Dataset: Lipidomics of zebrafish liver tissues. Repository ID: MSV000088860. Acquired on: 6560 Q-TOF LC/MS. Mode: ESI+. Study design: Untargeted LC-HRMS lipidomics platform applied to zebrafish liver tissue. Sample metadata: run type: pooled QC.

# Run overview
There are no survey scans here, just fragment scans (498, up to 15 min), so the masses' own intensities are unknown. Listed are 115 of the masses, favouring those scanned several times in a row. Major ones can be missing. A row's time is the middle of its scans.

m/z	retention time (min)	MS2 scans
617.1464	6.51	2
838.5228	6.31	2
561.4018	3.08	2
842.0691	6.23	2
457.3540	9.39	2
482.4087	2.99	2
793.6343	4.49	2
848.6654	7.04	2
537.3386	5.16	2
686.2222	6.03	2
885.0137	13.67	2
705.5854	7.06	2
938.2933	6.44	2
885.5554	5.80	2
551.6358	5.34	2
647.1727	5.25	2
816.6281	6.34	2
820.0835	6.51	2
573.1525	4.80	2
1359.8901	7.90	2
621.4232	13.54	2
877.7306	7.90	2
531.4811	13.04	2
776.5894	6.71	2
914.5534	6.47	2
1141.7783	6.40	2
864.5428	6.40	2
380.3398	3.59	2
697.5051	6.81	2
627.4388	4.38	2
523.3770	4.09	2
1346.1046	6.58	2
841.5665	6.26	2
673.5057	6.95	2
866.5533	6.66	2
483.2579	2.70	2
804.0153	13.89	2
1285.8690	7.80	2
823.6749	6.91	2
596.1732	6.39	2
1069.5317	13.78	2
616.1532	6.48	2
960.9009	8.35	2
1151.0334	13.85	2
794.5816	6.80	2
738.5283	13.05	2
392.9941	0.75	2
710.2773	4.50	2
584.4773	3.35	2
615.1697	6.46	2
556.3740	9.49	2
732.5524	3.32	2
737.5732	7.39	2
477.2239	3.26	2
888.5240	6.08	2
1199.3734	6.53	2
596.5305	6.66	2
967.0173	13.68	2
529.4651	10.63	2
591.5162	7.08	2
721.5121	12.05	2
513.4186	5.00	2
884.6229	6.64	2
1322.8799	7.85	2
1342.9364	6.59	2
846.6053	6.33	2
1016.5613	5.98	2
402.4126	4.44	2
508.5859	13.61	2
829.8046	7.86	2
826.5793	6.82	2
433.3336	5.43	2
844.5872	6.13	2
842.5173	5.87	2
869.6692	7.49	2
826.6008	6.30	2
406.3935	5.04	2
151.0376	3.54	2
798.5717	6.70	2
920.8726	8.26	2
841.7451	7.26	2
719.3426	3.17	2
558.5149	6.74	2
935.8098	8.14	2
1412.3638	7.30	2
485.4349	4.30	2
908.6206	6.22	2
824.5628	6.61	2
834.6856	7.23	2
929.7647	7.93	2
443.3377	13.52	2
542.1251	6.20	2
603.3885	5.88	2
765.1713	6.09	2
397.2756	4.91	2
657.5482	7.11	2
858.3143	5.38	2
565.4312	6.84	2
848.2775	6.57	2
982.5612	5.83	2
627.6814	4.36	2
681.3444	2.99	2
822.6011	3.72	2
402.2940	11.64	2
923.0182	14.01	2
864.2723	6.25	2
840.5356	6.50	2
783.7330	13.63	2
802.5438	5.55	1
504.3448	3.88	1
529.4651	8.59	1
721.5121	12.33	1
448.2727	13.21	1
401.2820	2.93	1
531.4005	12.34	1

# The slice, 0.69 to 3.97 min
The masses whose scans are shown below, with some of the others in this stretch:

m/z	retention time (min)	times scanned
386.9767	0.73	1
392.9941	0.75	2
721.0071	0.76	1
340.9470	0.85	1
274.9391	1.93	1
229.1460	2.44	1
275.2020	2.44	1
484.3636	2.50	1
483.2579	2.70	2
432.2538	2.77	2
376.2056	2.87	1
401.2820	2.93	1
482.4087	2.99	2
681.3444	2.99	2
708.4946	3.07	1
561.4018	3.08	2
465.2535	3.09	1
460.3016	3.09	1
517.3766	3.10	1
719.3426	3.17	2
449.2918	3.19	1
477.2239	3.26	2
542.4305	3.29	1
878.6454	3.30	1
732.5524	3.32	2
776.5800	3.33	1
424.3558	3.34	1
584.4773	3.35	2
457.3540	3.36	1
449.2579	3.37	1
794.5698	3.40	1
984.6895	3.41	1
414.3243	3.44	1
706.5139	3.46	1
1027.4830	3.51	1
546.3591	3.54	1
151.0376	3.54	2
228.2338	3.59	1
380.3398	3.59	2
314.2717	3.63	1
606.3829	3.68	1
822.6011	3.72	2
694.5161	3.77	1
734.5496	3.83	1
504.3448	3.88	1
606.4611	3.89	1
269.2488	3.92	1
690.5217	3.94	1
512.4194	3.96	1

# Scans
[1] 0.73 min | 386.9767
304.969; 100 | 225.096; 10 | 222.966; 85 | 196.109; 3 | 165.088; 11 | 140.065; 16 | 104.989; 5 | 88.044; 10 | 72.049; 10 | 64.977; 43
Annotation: Reads as inorganic or metal-containing ion.

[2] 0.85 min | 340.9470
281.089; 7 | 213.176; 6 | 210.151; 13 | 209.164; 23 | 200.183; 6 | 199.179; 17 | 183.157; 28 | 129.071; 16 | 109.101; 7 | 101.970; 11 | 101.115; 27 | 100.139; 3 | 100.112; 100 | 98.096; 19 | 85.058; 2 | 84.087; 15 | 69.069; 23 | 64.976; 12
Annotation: Low-mass fragments fit 109.101 C8H13+, 100.112 C6H14N+, 98.096 C6H12N+, 69.069 C5H9+.

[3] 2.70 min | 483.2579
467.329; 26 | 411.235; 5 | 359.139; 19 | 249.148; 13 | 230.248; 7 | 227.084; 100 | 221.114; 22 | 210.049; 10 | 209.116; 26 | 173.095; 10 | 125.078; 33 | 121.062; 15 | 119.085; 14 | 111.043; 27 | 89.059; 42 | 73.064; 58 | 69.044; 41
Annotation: Low-mass fragments fit 119.085 C9H11+, 89.059 C4H9O2+, 69.044 C3H5N2+.

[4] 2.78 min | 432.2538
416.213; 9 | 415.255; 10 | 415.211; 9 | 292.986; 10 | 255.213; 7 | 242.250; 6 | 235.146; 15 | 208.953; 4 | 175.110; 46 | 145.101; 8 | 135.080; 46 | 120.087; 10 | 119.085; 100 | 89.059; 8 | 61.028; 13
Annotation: Low-mass fragments fit 145.101 C11H13+, 89.059 C4H9O2+, 61.028 C2H5O2+.

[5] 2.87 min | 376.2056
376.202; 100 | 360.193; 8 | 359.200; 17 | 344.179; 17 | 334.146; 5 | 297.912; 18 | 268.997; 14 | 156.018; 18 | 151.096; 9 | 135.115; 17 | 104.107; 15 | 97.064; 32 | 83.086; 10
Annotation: Low-mass fragments fit 104.107 C5H14NO+, 83.086 C6H11+.

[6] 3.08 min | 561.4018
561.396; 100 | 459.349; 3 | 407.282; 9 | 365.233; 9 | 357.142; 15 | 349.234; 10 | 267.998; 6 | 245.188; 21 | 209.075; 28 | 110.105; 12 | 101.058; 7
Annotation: Ion formula C28H58NaO9+; adduct and structure open. Another ion of the same compound would help confirm this.

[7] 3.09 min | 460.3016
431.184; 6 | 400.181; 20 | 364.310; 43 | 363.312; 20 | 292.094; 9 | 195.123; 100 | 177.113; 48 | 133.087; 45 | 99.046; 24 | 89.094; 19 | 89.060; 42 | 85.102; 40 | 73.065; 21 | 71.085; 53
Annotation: Low-mass fragments fit 89.060 C4H9O2+, 85.102 C6H13+, 73.065 C4H9O+, 71.085 C5H11+.

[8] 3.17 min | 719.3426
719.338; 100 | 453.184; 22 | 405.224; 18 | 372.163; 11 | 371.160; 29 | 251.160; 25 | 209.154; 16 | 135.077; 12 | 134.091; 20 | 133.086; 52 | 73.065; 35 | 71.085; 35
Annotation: Low-mass fragments fit 73.065 C4H9O+, 71.085 C5H11+.

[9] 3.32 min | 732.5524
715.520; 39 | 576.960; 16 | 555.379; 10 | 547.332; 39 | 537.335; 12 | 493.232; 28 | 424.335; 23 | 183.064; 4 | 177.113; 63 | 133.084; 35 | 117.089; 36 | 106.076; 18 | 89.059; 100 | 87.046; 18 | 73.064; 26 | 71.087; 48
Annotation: Ion formula C36H78NO13+; adduct and structure open. A better scan would help confirm this.

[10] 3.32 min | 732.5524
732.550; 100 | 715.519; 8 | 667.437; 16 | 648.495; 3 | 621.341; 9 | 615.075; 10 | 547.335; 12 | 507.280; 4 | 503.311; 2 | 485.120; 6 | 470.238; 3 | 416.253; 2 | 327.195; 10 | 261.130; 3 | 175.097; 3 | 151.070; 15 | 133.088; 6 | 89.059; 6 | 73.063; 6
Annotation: Ion formula probably C36H78NO13+. A better scan would help confirm this.

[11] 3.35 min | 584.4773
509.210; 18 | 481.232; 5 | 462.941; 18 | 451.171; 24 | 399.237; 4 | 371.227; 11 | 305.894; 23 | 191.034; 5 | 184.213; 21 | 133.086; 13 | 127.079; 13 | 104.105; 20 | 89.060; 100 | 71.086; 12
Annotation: Ion C30H66NO9+, likely [M+NH4]+ of C30H62O9; structure open.

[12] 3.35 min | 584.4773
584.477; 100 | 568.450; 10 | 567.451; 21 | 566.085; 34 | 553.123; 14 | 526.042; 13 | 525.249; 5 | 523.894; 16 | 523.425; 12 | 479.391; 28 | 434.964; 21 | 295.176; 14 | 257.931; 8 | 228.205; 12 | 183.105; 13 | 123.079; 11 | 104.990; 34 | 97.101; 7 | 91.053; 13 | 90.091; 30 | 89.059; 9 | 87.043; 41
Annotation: Ion formula probably C30H66NO9+. A better scan would help confirm this.

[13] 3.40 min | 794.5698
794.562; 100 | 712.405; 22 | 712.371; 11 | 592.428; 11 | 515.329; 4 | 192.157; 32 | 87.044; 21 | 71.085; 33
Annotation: Low-mass fragments fit 87.044 C4H7O2+, 71.085 C5H11+.

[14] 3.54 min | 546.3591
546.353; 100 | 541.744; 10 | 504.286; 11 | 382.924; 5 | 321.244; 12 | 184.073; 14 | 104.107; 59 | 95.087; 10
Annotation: Tentatively the lipid LPC 20:3 (C28H52NO7P, [M+H]+).
Assigned peaks:
- 546.353 C28H53NO7P+ precursor
- 184.073 C5H15NO4P+
- 104.107 C5H14NO+

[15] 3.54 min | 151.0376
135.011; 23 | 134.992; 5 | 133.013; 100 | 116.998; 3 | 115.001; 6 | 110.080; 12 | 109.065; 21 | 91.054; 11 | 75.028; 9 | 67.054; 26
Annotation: Low-mass fragments fit 91.054 C7H7+, 67.054 C5H7+.

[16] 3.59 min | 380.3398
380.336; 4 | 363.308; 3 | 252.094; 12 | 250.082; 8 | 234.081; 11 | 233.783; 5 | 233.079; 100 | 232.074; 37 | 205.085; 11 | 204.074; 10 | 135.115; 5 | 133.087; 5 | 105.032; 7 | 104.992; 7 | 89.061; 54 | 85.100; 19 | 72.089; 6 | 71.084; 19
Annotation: Ion C20H46NO5+, likely [M+NH4]+ of C20H42O5; structure open. Much of the strong signal is not assigned to this ion.

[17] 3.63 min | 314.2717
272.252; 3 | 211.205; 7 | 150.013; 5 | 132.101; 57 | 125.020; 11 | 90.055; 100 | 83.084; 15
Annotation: Ion C18H36NO3+, likely [M+H]+ of C18H35NO3; structure open. Likely class: Carboxylic acids and derivatives.
Assigned peaks:
- 211.205 C14H27O+
- 132.101 C6H14NO2+
- 90.055 C3H8NO2+
Candidates for C18H35NO3 [M+H]+, with the chance of each:
- 2-(pentadecanoylamino)propanoic acid, CCCCCCCCCCCCCCC(=O)NC(C)C(=O)O, p=21%
- 2-(dodecanoylamino)-4-methylpentanoic acid, CCCCCCCCCCCC(=O)NC(CC(C)C)C(=O)O, p=5%
- other, p=74%

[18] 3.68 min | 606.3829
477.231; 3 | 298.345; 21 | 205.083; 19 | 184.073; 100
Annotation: Ion formula probably C30H57NO9P+. A better scan would help confirm this.
Assigned peaks:
- 298.345 C20H44N+
- 184.073 C5H15NO4P+

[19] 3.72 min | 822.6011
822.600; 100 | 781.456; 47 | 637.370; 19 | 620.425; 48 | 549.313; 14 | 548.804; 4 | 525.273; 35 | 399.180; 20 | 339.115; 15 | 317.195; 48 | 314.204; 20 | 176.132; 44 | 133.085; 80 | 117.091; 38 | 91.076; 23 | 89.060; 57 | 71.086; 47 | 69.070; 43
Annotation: Low-mass fragments fit 91.076 C4H11O2+, 89.060 C4H9O2+, 71.086 C5H11+, 69.070 C5H9+.

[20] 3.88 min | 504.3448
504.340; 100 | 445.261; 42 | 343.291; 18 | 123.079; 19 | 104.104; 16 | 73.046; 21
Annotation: Ion formula probably C24H52NNaO6P+. A better scan would help confirm this.

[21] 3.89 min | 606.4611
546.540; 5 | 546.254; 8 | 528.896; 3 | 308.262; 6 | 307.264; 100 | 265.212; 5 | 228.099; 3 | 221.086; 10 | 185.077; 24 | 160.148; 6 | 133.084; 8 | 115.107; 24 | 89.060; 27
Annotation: Ion formula probably C30H65NNaO9+. Another ion of the same compound would help confirm this.
Assigned peaks:
- 307.264 C20H35O2+
- 89.060 C4H9O2+

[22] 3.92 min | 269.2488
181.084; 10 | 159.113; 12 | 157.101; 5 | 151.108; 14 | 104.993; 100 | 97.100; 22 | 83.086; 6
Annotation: Low-mass fragments fit 83.086 C6H11+.

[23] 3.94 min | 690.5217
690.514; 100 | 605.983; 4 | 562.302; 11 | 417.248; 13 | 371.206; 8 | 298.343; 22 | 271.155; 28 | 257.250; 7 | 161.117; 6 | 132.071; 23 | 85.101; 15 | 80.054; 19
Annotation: Low-mass fragments fit 161.117 C8H17O3+, 85.101 C6H13+.

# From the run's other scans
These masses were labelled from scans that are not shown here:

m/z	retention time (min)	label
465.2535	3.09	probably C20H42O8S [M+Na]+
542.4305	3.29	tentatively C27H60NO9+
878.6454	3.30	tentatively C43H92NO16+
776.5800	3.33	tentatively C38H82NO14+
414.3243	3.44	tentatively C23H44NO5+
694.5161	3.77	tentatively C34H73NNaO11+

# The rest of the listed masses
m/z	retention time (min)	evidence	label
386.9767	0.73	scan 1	probably an inorganic or metal-containing ion
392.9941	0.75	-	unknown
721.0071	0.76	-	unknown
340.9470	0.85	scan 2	unknown
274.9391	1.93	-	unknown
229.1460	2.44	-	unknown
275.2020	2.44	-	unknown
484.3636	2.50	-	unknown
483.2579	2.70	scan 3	unknown
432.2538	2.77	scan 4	unknown
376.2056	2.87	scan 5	unknown
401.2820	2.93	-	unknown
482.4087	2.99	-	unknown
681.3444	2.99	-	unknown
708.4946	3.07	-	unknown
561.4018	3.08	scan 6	probably C28H58NaO9+
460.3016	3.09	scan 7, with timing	probably [M+NH4]+ of the molecule that gives 465.2535 (C20H42O8S)
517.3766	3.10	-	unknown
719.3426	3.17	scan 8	unknown
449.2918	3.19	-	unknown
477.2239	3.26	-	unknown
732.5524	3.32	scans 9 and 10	probably C36H78NO13+
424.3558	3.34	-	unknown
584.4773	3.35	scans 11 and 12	probably C30H62O9 [M+NH4]+
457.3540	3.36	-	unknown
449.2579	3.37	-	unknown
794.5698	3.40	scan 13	unknown
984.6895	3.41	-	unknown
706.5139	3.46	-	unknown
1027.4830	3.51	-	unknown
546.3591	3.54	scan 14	tentatively LPC 20:3, C28H52NO7P [M+H]+
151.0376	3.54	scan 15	unknown
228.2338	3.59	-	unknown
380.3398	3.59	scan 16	probably C20H42O5 [M+NH4]+ (the spectrum may be mixed)
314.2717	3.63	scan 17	probably C18H35NO3 [M+H]+
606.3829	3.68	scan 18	tentatively C30H57NO9P+
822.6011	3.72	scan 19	unknown
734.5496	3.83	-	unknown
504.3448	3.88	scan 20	tentatively C24H52NNaO6P+
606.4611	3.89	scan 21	tentatively C30H65NNaO9+
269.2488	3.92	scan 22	unknown
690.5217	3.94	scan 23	unknown
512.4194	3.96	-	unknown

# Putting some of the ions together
- At 3.09 min, 2 masses probably come from one molecule, C20H42O8S: 465.2535 [M+Na]+ and 460.3016 [M+NH4]+.